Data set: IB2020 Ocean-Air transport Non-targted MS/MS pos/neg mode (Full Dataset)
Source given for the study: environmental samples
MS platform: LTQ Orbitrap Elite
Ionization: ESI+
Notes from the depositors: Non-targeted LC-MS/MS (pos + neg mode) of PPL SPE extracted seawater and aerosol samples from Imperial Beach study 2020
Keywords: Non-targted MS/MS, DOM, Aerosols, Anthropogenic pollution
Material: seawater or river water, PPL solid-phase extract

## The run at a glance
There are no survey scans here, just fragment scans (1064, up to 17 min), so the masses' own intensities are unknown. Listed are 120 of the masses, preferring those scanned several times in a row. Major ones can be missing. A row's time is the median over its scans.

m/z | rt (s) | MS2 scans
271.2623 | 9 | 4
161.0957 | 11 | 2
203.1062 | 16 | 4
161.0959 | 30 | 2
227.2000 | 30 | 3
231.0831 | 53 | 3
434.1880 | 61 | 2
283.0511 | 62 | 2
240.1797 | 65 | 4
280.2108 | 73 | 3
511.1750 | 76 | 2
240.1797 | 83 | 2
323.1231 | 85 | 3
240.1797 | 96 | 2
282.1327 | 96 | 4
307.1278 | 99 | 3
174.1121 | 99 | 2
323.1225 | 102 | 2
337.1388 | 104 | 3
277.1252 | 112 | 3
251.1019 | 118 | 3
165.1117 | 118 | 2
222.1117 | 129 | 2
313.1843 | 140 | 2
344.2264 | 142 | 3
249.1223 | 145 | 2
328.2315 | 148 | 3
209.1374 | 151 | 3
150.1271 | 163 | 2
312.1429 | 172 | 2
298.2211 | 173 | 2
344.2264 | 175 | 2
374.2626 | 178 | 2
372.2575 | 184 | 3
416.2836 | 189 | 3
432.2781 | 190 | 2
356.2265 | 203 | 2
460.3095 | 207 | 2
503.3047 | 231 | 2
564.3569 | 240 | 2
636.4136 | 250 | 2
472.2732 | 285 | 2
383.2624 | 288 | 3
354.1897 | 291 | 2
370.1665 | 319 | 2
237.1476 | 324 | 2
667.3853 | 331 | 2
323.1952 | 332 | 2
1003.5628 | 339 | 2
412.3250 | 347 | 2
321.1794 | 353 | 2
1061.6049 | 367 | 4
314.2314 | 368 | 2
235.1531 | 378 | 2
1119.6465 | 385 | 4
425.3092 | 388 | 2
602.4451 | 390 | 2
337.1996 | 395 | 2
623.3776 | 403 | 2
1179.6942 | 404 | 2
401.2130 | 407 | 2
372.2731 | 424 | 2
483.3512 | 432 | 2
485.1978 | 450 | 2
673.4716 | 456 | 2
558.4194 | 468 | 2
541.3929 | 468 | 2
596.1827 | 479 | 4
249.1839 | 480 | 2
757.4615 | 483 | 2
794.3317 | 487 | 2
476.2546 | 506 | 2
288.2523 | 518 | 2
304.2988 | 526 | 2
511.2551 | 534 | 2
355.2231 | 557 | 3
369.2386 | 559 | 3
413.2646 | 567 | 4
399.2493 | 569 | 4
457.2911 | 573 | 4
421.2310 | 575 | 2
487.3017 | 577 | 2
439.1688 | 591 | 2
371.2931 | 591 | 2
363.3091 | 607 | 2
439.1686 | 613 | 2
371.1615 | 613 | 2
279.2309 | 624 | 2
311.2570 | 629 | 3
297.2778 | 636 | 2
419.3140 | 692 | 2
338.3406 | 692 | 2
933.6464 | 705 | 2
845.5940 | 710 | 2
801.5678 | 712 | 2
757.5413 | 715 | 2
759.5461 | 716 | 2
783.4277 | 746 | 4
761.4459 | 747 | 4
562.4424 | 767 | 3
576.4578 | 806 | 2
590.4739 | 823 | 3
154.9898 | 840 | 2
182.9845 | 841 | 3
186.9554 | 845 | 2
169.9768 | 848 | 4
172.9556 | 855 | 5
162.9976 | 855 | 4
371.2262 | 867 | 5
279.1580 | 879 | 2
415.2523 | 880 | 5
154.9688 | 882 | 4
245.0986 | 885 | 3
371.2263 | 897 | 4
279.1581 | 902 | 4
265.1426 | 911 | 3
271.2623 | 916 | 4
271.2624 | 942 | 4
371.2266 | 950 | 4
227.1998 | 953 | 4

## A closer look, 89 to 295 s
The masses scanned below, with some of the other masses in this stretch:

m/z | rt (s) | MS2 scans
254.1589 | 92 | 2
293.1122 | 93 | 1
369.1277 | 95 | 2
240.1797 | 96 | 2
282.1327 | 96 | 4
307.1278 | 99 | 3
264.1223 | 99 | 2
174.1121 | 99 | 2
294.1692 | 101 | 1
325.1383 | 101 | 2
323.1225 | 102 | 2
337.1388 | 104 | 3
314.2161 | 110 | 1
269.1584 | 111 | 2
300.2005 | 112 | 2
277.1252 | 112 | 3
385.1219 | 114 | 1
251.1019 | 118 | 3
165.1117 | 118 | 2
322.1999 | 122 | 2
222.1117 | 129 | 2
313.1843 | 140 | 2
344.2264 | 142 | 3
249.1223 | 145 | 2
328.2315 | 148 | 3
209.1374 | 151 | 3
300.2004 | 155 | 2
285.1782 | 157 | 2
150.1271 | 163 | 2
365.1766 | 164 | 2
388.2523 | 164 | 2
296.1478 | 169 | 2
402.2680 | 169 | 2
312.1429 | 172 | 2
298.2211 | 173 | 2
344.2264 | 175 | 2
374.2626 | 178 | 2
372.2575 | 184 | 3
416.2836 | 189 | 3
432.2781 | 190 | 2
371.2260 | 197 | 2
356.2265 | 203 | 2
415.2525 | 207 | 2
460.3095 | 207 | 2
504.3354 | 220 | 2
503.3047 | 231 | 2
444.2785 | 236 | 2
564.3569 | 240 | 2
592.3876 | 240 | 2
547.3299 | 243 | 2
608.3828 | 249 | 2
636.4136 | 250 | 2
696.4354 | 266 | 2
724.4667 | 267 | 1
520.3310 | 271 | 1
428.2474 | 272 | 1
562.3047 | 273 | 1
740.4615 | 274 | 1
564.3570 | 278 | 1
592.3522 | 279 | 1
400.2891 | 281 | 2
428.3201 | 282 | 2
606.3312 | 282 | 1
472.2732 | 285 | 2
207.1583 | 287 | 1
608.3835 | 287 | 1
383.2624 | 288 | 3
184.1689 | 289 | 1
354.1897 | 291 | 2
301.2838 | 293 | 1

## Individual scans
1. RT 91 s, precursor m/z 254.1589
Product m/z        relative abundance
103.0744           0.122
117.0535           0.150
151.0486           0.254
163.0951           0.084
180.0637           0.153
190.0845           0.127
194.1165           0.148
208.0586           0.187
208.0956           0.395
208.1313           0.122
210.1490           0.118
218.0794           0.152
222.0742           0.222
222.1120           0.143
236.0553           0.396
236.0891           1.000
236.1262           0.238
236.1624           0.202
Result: The ion is C10H24NO6+. This scan alone may not settle the call.

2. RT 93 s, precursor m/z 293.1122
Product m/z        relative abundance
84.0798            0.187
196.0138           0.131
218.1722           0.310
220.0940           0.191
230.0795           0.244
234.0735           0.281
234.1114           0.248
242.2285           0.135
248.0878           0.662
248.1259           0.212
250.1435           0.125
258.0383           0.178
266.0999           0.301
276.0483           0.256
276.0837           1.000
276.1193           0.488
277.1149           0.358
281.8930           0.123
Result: Best ion formula, uncertain: C14H17N2O5+. Some main peaks are unassigned, so the spectrum may be mixed.

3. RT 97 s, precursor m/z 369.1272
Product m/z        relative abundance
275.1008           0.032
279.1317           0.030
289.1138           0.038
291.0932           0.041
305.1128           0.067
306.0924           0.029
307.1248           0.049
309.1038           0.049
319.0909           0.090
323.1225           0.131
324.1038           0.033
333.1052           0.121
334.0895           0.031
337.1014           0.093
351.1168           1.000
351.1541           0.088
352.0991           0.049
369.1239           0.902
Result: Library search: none. Ranked ion formulas (unconfirmed): C16H21N2O8+ 0.74. Top candidate: [M+H]+ of C16H20N2O8. Assuming C16H21N2O8+: fragments: 352.0991 C16H18NO8+, 351.1168 C16H19N2O7+, 337.1014 C15H17N2O7+, 333.1052 C16H17N2O6+, 319.0909 C15H15N2O6+. Neutral losses: 2 H2O to 333.1052.

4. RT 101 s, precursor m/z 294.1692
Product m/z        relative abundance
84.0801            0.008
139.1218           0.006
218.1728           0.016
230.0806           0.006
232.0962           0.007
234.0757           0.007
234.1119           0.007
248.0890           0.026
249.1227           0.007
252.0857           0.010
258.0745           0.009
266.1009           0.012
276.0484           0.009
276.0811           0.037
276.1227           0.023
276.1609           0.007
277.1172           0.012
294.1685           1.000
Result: Reads as metal adduct ion. This scan alone may not settle the call.

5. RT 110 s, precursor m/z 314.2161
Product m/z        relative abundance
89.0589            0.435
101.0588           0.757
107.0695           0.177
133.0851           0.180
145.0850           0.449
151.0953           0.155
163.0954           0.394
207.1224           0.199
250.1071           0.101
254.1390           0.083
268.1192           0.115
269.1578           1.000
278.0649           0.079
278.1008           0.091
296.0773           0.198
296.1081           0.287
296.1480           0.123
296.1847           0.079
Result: Likely formula C13H28O7 ([M+NH4]+, ion C13H32NO7+).
Peak assignments: m/z 89.0589 C4H9O2+ | m/z 101.0588 C5H9O2+ | m/z 107.0695 C4H11O3+ | m/z 133.0851 C6H13O3+ | m/z 145.0850 C7H13O3+ | m/z 151.0953 C6H15O4+ | m/z 163.0954 C7H15O4+ | m/z 269.1578 C11H25O7+ (C2H7N lost)

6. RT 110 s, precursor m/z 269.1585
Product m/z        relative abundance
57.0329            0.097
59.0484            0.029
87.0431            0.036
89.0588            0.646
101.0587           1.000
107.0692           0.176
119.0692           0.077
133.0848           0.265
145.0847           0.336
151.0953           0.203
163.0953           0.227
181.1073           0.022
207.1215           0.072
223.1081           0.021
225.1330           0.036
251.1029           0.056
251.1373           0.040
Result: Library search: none. Ranked ion formulas (unconfirmed): C11H25O7+ 0.87. Top candidate: [M+H]+ of C11H24O7. Assuming C11H25O7+: fragment formulas: 207.1215 C9H19O5+, 163.0953 C7H15O4+, 151.0953 C6H15O4+, 145.0847 C7H13O3+, 133.0848 C6H13O3+, 119.0692 C5H11O3+, 107.0692 C4H11O3+, 101.0587 C5H9O2+, 89.0588 C4H9O2+, 57.0329 C3H5O+.

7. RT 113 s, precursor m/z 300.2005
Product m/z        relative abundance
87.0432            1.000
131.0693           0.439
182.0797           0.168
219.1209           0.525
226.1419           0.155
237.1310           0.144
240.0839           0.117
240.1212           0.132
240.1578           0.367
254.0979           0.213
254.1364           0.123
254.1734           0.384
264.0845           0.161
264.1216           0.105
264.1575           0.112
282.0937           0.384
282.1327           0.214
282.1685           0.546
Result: Best ion formula, uncertain: C12H30NO7+. This scan alone may not settle the call.

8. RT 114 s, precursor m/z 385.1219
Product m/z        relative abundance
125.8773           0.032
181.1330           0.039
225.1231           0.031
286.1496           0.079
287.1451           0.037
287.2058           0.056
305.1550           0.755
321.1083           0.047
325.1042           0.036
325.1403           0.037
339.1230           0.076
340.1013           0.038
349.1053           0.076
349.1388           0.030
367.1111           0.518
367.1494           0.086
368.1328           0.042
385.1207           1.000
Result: Best ion formula, uncertain: C12H27NaO10P+. This ion alone may not settle the call.
Peak assignments: m/z 225.1231 C9H22O4P+ | m/z 287.1451 C12H24NaO6+ (H3PO4 lost) | m/z 305.1550 C12H26NaO7+ (HPO3 lost) | m/z 367.1111 C12H25NaO9P+ (H2O lost) | m/z 385.1207 C12H27NaO10P+ (precursor)

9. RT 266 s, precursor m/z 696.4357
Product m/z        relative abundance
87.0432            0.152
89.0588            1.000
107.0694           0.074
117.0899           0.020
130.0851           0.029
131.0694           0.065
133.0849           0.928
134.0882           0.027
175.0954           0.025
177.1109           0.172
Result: Likely HO-PEG15-OH, OCCOCCOCCOCCOCCOCCOCCOCCOCCOCCOCCOCCOCCOCCOCCO (C30H62O16, [M+NH4]+). Likely class: Organooxygen compounds.
Peak assignments: m/z 87.0432 C4H7O2+ | m/z 89.0588 C4H9O2+ (piece *CCOCCO) | m/z 107.0694 C4H11O3+ (piece *OCCOCCO) | m/z 131.0694 C6H11O3+ | m/z 133.0849 C6H13O3+ (piece *CCOCCOCCO) | m/z 177.1109 C8H17O4+ (piece *CCOCCOCCOCCO)
Structure candidates for C30H62O16 [M+NH4]+, most likely first: HO-PEG15-OH, OCCOCCOCCOCCOCCOCCOCCOCCOCCOCCOCCOCCOCCOCCOCCO, p=89% | none of these, p=11%

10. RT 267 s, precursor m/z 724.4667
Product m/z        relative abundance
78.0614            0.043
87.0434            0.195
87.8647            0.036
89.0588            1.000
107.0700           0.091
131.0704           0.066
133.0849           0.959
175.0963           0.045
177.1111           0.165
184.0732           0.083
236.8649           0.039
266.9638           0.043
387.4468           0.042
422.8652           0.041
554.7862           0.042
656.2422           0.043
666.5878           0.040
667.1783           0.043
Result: Best ion formula, uncertain: C32H70NO16+.
Peak assignments: m/z 87.0434 C4H7O2+ | m/z 89.0588 C4H9O2+ | m/z 107.0700 C4H11O3+ | m/z 133.0849 C6H13O3+ | m/z 177.1111 C8H17O4+
Structure candidates for C32H66O16 [M+NH4]+, most likely first: OCCOCCOCCOCCOCCOCCOCCOCCCCOCCOCCOCCOCCOCCOCCOCCO (in silico), p=11% | CCOCCOCCOCCOCCOCCOCCOCCOCCOCCOCCOCCOCCOCCOCCOCCO, p=4% | none of these, p=85%

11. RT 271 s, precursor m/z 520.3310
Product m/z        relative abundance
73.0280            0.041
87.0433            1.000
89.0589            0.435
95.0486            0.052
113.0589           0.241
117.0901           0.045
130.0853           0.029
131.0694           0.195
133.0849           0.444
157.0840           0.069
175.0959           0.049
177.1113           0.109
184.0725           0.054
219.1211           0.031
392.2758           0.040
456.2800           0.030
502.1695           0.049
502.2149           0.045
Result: [M+NH4]+ of C22H46O12; best candidate, uncertain: undecaethylene glycol, OCCOCCOCCOCCOCCOCCOCCOCCOCCOCCOCCO. Likely class: Organooxygen compounds.
Peak assignments: m/z 73.0280 C3H5O2+ | m/z 87.0433 C4H7O2+ | m/z 89.0589 C4H9O2+ | m/z 95.0486 C6H7O+ | m/z 113.0589 C6H9O2+ | m/z 117.0901 C6H13O2+ | m/z 131.0694 C6H11O3+ | m/z 133.0849 C6H13O3+ | m/z 157.0840 C8H13O3+ | m/z 175.0959 C8H15O4+ | m/z 177.1113 C8H17O4+
Structure candidates for C22H46O12 [M+NH4]+, most likely first: undecaethylene glycol, OCCOCCOCCOCCOCCOCCOCCOCCOCCOCCOCCO, p=69% | none of these, p=31%

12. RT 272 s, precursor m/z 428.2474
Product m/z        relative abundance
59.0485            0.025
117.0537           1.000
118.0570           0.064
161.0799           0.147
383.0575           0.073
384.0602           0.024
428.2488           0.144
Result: Likely formula C18H34O10 ([M+NH4]+, ion C18H38NO10+).
Peak assignments: m/z 117.0537 C5H9O3+ | m/z 161.0799 C7H13O4+ | m/z 428.2488 C18H38NO10+ (precursor)
Structure candidates for C18H34O10 [M+NH4]+, most likely first: CCOC(=O)CCOCCOCCOCCOCCOCCOCC(=O)OC, p=51% | none of these, p=49%

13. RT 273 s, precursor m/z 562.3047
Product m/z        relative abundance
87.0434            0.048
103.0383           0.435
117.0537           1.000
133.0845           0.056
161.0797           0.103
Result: [M+NH4]+ of C23H44O14; best candidate, uncertain: COC(=O)COCCOCCOCCOCCOCCOCCOCCOCCOCCOCC(=O)O. Likely class: Carboxylic acids and derivatives.
Peak assignments: m/z 87.0434 C4H7O2+ | m/z 103.0383 C4H7O3+ | m/z 117.0537 C5H9O3+ | m/z 133.0845 C6H13O3+ | m/z 161.0797 C7H13O4+
Structure candidates for C23H44O14 [M+NH4]+, most likely first: COC(=O)COCCOCCOCCOCCOCCOCCOCCOCCOCCOCC(=O)O, p=62% | none of these, p=38%

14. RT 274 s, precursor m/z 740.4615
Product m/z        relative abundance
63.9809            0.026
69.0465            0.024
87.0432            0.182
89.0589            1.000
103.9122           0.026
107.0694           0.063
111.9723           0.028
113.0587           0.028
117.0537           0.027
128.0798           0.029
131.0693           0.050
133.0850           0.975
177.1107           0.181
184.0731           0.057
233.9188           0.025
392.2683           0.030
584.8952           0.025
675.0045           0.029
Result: Likely HO-PEG16-OH, OCCOCCOCCOCCOCCOCCOCCOCCOCCOCCOCCOCCOCCOCCOCCOCCO (C32H66O17, [M+NH4]+).
Peak assignments: m/z 87.0432 C4H7O2+ | m/z 89.0589 C4H9O2+ (piece *CCOCCO) | m/z 107.0694 C4H11O3+ (piece *OCCOCCO) | m/z 131.0693 C6H11O3+ | m/z 133.0850 C6H13O3+ (piece *CCOCCOCCO) | m/z 177.1107 C8H17O4+ (piece *CCOCCOCCOCCO)
Structure candidates for C32H66O17 [M+NH4]+, most likely first: HO-PEG16-OH, OCCOCCOCCOCCOCCOCCOCCOCCOCCOCCOCCOCCOCCOCCOCCOCCO, p=82% | none of these, p=18%

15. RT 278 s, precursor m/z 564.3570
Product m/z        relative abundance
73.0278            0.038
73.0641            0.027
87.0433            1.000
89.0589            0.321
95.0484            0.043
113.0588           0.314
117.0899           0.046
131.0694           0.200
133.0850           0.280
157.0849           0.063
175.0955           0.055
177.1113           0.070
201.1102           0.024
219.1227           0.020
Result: Likely dodecaethylene glycol, OCCOCCOCCOCCOCCOCCOCCOCCOCCOCCOCCOCCO (C24H50O13, [M+NH4]+). Likely class: Organooxygen compounds.
Peak assignments: m/z 87.0433 C4H7O2+ | m/z 89.0589 C4H9O2+ (piece *CCOCCO) | m/z 95.0484 C6H7O+ | m/z 113.0588 C6H9O2+ | m/z 117.0899 C6H13O2+ | m/z 131.0694 C6H11O3+ | m/z 133.0850 C6H13O3+ (piece *CCOCCOCCO) | m/z 157.0849 C8H13O3+ | m/z 175.0955 C8H15O4+ | m/z 177.1113 C8H17O4+ (piece *CCOCCOCCOCCO)
Structure candidates for C24H50O13 [M+NH4]+, most likely first: dodecaethylene glycol, OCCOCCOCCOCCOCCOCCOCCOCCOCCOCCOCCOCCO, p=86% | none of these, p=14%

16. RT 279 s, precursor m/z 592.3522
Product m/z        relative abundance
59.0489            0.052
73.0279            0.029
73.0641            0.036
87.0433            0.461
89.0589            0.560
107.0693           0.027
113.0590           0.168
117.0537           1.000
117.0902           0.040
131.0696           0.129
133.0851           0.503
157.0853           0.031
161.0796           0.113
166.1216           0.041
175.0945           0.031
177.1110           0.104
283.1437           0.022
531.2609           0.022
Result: Likely COC(=O)COCCOCCOCCOCCOCCOCCOCCOCCOCCOCCOCCO (C25H50O14, [M+NH4]+). Likely class: Carboxylic acids and derivatives.
Peak assignments: m/z 59.0489 C3H7O+ | m/z 87.0433 C4H7O2+ | m/z 89.0589 C4H9O2+ (piece *CCOCCO) | m/z 113.0590 C6H9O2+ | m/z 117.0537 C5H9O3+ | m/z 131.0696 C6H11O3+ | m/z 133.0851 C6H13O3+ (piece *CCOCCOCCO) | m/z 161.0796 C7H13O4+ | m/z 166.1216 C10H16NO+ | m/z 177.1110 C8H17O4+ (piece *CCOCCOCCOCCO)
Structure candidates for C25H50O14 [M+NH4]+, most likely first: COC(=O)COCCOCCOCCOCCOCCOCCOCCOCCOCCOCCOCCO, p=72% | none of these, p=28%

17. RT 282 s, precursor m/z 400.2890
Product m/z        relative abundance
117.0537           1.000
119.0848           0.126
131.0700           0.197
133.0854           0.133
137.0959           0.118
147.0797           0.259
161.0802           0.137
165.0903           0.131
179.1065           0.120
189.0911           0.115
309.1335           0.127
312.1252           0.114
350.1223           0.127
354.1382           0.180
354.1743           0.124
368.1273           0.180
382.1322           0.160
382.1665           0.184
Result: Best ion formula, uncertain: C18H42NO8+. This ion alone may not settle the call.
Peak assignments: m/z 117.0537 C5H9O3+ | m/z 119.0848 C9H11+ | m/z 131.0700 C6H11O3+ | m/z 133.0854 C6H13O3+ | m/z 137.0959 C9H13O+ | m/z 147.0797 C10H11O+ | m/z 161.0802 C7H13O4+ | m/z 165.0903 C10H13O2+

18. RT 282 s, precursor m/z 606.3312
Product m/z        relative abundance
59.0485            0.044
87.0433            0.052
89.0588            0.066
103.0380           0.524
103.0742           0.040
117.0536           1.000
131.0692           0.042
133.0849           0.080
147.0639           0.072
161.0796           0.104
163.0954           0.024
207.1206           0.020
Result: Likely COC(=O)COCCOCCOCCOCCOCCOCCOCCOCCOCCOCCOCC(=O)O (C25H48O15, [M+NH4]+). Likely class: Carboxylic acids and derivatives.
Peak assignments: m/z 59.0485 C3H7O+ | m/z 87.0433 C4H7O2+ | m/z 89.0588 C4H9O2+ | m/z 103.0380 C4H7O3+ | m/z 103.0742 C5H11O2+ | m/z 117.0536 C5H9O3+ (piece *CCOCC(=O)OC) | m/z 131.0692 C6H11O3+ | m/z 133.0849 C6H13O3+ | m/z 147.0639 C6H11O4+ | m/z 161.0796 C7H13O4+ (piece *CCOCCOCC(=O)OC)
Structure candidates for C25H48O15 [M+NH4]+, most likely first: COC(=O)COCCOCCOCCOCCOCCOCCOCCOCCOCCOCCOCC(=O)O, p=71% | none of these, p=29%

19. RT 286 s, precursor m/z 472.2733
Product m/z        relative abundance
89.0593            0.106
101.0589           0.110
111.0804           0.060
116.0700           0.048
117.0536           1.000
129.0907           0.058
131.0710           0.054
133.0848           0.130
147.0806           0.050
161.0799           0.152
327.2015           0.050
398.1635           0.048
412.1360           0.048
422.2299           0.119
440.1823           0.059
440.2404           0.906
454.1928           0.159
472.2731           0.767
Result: Likely formula C20H38O11 ([M+NH4]+, ion C20H42NO11+). This scan alone may not settle the call.
Peak assignments: m/z 89.0593 C4H9O2+ | m/z 101.0589 C5H9O2+ | m/z 111.0804 C7H11O+ | m/z 117.0536 C5H9O3+ | m/z 129.0907 C7H13O2+ | m/z 133.0848 C6H13O3+ | m/z 161.0799 C7H13O4+ | m/z 472.2731 C20H42NO11+ (precursor)
Structure candidates for C20H38O11 [M+NH4]+, most likely first: CCOC(=O)CCOCCOCCOCCOCCOCCOCCOCC(=O)OC, p=32% | COC(=O)CCOCCOCCOCCOCCOCCOCCOCCC(=O)OC, p=3% | none of these, p=65%

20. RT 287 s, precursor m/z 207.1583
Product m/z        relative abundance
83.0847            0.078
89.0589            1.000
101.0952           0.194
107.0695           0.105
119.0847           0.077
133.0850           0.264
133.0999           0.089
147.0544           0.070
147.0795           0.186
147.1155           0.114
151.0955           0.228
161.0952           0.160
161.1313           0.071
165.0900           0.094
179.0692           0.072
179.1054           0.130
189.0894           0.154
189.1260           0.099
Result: [M+H]+ of C10H22O4; best candidate, uncertain: Triethylene glycol monobutyl ether, CCCCOCCOCCOCCO. Likely class: Organooxygen compounds.
Peak assignments: m/z 83.0847 C6H11+ | m/z 89.0589 C4H9O2+ | m/z 101.0952 C6H13O+ | m/z 107.0695 C4H11O3+ | m/z 119.0847 C9H11+ | m/z 133.0850 C6H13O3+ (C4H10O lost) | m/z 151.0955 C6H15O4+ (C4H8 lost)
Structure candidates for C10H22O4 [M+H]+, most likely first: Triethylene glycol monobutyl ether, CCCCOCCOCCOCCO, p=64% | none of these, p=36%

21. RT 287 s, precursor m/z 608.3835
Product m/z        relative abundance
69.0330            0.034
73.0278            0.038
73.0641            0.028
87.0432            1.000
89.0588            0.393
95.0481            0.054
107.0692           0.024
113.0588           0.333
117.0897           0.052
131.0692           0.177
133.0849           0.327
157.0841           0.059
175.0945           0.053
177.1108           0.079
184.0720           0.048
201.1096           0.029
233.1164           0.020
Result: Likely HO-PEG13-OH, OCCOCCOCCOCCOCCOCCOCCOCCOCCOCCOCCOCCOCCO (C26H54O14, [M+NH4]+). Likely class: Organooxygen compounds.
Peak assignments: m/z 87.0432 C4H7O2+ | m/z 89.0588 C4H9O2+ (piece *CCOCCO) | m/z 95.0481 C6H7O+ | m/z 113.0588 C6H9O2+ | m/z 117.0897 C6H13O2+ | m/z 131.0692 C6H11O3+ | m/z 133.0849 C6H13O3+ (piece *CCOCCOCCO) | m/z 157.0841 C8H13O3+ | m/z 175.0945 C8H15O4+ | m/z 177.1108 C8H17O4+ (piece *CCOCCOCCOCCO)
Structure candidates for C26H54O14 [M+NH4]+, most likely first: HO-PEG13-OH, OCCOCCOCCOCCOCCOCCOCCOCCOCCOCCOCCOCCOCCO, p=78% | none of these, p=22%

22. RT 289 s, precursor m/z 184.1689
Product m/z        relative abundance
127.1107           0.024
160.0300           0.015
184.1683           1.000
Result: The ion is C11H22NO+.
Peak assignments: m/z 127.1107 C8H15O+ (C3H7N lost) | m/z 184.1683 C11H22NO+ (precursor)
Structure candidates, most likely first: N-(2-hydroxypropyl)octanamide, CCCCCCCC(=O)NCC(C)O as [M+H-H2O]+, p=5% | N-cyclopropyloctanamide, CCCCCCCC(=O)NC1CC1 as [M+H]+, p=4% | N-(3-hydroxypropyl)octanamide, CCCCCCCC(=O)NCCCO as [M+H-H2O]+ (in silico), p=3% | none of these, p=88%

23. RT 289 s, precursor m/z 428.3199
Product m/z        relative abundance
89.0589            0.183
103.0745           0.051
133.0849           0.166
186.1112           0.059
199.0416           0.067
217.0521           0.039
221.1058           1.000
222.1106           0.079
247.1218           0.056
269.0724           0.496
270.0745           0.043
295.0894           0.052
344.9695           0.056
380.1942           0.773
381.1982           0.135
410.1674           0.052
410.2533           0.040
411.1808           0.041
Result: Best ion formula, uncertain: C20H46NO8+. The call may need more than this one scan.

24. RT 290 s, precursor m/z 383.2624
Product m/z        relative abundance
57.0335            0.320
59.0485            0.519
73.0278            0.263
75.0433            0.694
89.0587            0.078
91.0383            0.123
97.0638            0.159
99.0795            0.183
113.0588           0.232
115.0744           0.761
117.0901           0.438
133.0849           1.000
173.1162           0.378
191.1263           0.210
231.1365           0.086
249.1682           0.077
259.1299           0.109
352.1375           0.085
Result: [M+H]+ of C18H38O8; a weak lead is CC(O)COC(C)COCC(COCC(C)OC(C)CO)OCC(C)O or something close to it. Likely class: Organooxygen compounds.
Peak assignments: m/z 57.0335 C3H5O+ | m/z 59.0485 C3H7O+ | m/z 73.0278 C3H5O2+ | m/z 75.0433 C3H7O2+ | m/z 89.0587 C4H9O2+ | m/z 91.0383 C3H7O3+ | m/z 97.0638 C6H9O+ | m/z 99.0795 C6H11O+ | m/z 113.0588 C6H9O2+ | m/z 115.0744 C6H11O2+ | m/z 117.0901 C6H13O2+ | m/z 133.0849 C6H13O3+ | m/z 173.1162 C9H17O3+ | m/z 191.1263 C9H19O4+ | m/z 249.1682 C12H25O5+

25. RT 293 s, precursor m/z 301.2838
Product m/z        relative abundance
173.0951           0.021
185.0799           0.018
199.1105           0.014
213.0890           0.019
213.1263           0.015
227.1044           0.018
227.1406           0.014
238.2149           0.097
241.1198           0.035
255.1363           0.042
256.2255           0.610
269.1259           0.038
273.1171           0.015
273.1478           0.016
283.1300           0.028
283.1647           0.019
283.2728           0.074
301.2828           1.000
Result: Best ion formula, uncertain: C17H37N2O2+.
Peak assignments: m/z 238.2149 C15H28NO+ | m/z 256.2255 C15H30NO2+ (C2H7N lost) | m/z 283.2728 C17H35N2O+ (H2O lost) | m/z 301.2828 C17H37N2O2+ (precursor)

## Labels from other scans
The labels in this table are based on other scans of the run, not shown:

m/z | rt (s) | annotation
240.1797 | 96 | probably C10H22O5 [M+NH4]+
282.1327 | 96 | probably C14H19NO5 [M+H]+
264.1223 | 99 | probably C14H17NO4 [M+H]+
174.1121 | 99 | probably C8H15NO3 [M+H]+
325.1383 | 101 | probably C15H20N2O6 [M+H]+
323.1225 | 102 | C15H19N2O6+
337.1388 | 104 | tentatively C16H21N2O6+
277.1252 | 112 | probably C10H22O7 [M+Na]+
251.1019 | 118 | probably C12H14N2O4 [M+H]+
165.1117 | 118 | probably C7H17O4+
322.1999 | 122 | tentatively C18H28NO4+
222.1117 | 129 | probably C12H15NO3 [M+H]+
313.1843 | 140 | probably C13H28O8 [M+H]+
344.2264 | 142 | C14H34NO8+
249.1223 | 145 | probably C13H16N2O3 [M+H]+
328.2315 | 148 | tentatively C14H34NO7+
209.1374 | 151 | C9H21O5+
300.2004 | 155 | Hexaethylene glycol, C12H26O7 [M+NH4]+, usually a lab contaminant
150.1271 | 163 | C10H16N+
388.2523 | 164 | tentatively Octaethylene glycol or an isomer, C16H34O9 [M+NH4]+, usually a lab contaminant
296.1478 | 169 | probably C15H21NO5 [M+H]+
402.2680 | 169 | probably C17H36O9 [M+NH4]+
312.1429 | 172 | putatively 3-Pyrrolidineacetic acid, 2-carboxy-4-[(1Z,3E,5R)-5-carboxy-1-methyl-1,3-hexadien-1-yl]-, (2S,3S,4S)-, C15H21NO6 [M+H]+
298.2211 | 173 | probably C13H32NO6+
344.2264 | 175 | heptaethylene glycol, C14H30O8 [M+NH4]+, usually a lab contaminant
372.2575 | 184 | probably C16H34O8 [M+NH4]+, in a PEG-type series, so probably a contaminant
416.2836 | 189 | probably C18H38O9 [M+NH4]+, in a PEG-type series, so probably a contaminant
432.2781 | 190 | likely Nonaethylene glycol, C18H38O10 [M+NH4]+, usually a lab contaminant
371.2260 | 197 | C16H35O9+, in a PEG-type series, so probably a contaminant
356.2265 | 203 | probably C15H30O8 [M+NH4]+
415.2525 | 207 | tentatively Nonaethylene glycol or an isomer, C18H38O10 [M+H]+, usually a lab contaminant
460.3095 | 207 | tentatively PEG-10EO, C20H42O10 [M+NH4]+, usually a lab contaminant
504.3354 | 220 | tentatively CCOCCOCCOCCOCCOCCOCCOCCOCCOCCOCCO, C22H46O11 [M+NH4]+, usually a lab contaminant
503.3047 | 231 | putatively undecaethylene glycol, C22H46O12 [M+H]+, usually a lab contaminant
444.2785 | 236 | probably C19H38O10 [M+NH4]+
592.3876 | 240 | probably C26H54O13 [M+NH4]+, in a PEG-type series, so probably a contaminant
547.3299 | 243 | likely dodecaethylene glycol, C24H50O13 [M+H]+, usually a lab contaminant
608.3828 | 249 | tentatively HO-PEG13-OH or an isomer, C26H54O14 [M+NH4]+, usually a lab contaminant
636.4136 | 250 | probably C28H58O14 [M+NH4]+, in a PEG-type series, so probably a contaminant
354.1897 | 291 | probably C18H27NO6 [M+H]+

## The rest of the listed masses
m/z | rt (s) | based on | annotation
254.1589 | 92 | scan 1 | probably C10H24NO6+
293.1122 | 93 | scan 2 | tentatively C14H17N2O5+ (the spectrum may be mixed)
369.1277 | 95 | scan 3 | unassigned
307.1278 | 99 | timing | probably [M+H-H2O]+ of the molecule that gives 325.1383 (C15H20N2O6)
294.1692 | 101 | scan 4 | probably a metal adduct ion
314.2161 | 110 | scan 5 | probably C13H28O7 [M+NH4]+
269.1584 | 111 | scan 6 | unassigned
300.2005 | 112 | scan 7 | tentatively C12H30NO7+
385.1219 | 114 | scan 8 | tentatively C12H27NaO10P+
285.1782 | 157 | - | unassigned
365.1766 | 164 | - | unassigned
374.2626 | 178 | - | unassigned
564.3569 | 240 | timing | probably [M+NH4]+ of the molecule that gives 547.3299 (likely dodecaethylene glycol), usually a lab contaminant
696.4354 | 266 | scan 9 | likely HO-PEG15-OH, C30H62O16 [M+NH4]+, usually a lab contaminant
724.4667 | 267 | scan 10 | tentatively C32H70NO16+, in a PEG-type series, so probably a contaminant
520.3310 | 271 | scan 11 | tentatively undecaethylene glycol, C22H46O12 [M+NH4]+, usually a lab contaminant
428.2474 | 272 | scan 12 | probably C18H34O10 [M+NH4]+
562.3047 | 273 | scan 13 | tentatively COC(=O)COCCOCCOCCOCCOCCOCCOCCOCCOCCOCC(=O)O, C23H44O14 [M+NH4]+, usually a lab contaminant
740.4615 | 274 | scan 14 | likely HO-PEG16-OH, C32H66O17 [M+NH4]+, usually a lab contaminant
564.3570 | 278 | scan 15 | likely dodecaethylene glycol, C24H50O13 [M+NH4]+, usually a lab contaminant
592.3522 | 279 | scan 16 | likely COC(=O)COCCOCCOCCOCCOCCOCCOCCOCCOCCOCCOCCO, C25H50O14 [M+NH4]+, usually a lab contaminant
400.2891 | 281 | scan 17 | tentatively C18H42NO8+
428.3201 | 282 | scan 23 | tentatively C20H46NO8+
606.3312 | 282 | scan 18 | likely COC(=O)COCCOCCOCCOCCOCCOCCOCCOCCOCCOCCOCC(=O)O, C25H48O15 [M+NH4]+, usually a lab contaminant
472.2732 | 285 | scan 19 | probably C20H38O11 [M+NH4]+
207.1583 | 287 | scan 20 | tentatively Triethylene glycol monobutyl ether, C10H22O4 [M+H]+, usually a lab contaminant
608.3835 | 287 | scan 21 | likely HO-PEG13-OH, C26H54O14 [M+NH4]+, usually a lab contaminant
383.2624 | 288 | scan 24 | tentatively CC(O)COC(C)COCC(COCC(C)OC(C)CO)OCC(C)O or an isomer, C18H38O8 [M+H]+, usually a lab contaminant
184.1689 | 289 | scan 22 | C11H22NO+
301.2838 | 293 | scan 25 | tentatively C17H37N2O2+

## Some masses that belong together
- At 101 s, 2 masses probably come from one molecule, C15H20N2O6: 325.1383 [M+H]+ and 307.1278 [M+H-H2O]+.
- At 243 s, 2 masses probably come from one molecule, likely dodecaethylene glycol (C24H50O13), usually a lab contaminant: 547.3299 [M+H]+ and 564.3569 [M+NH4]+.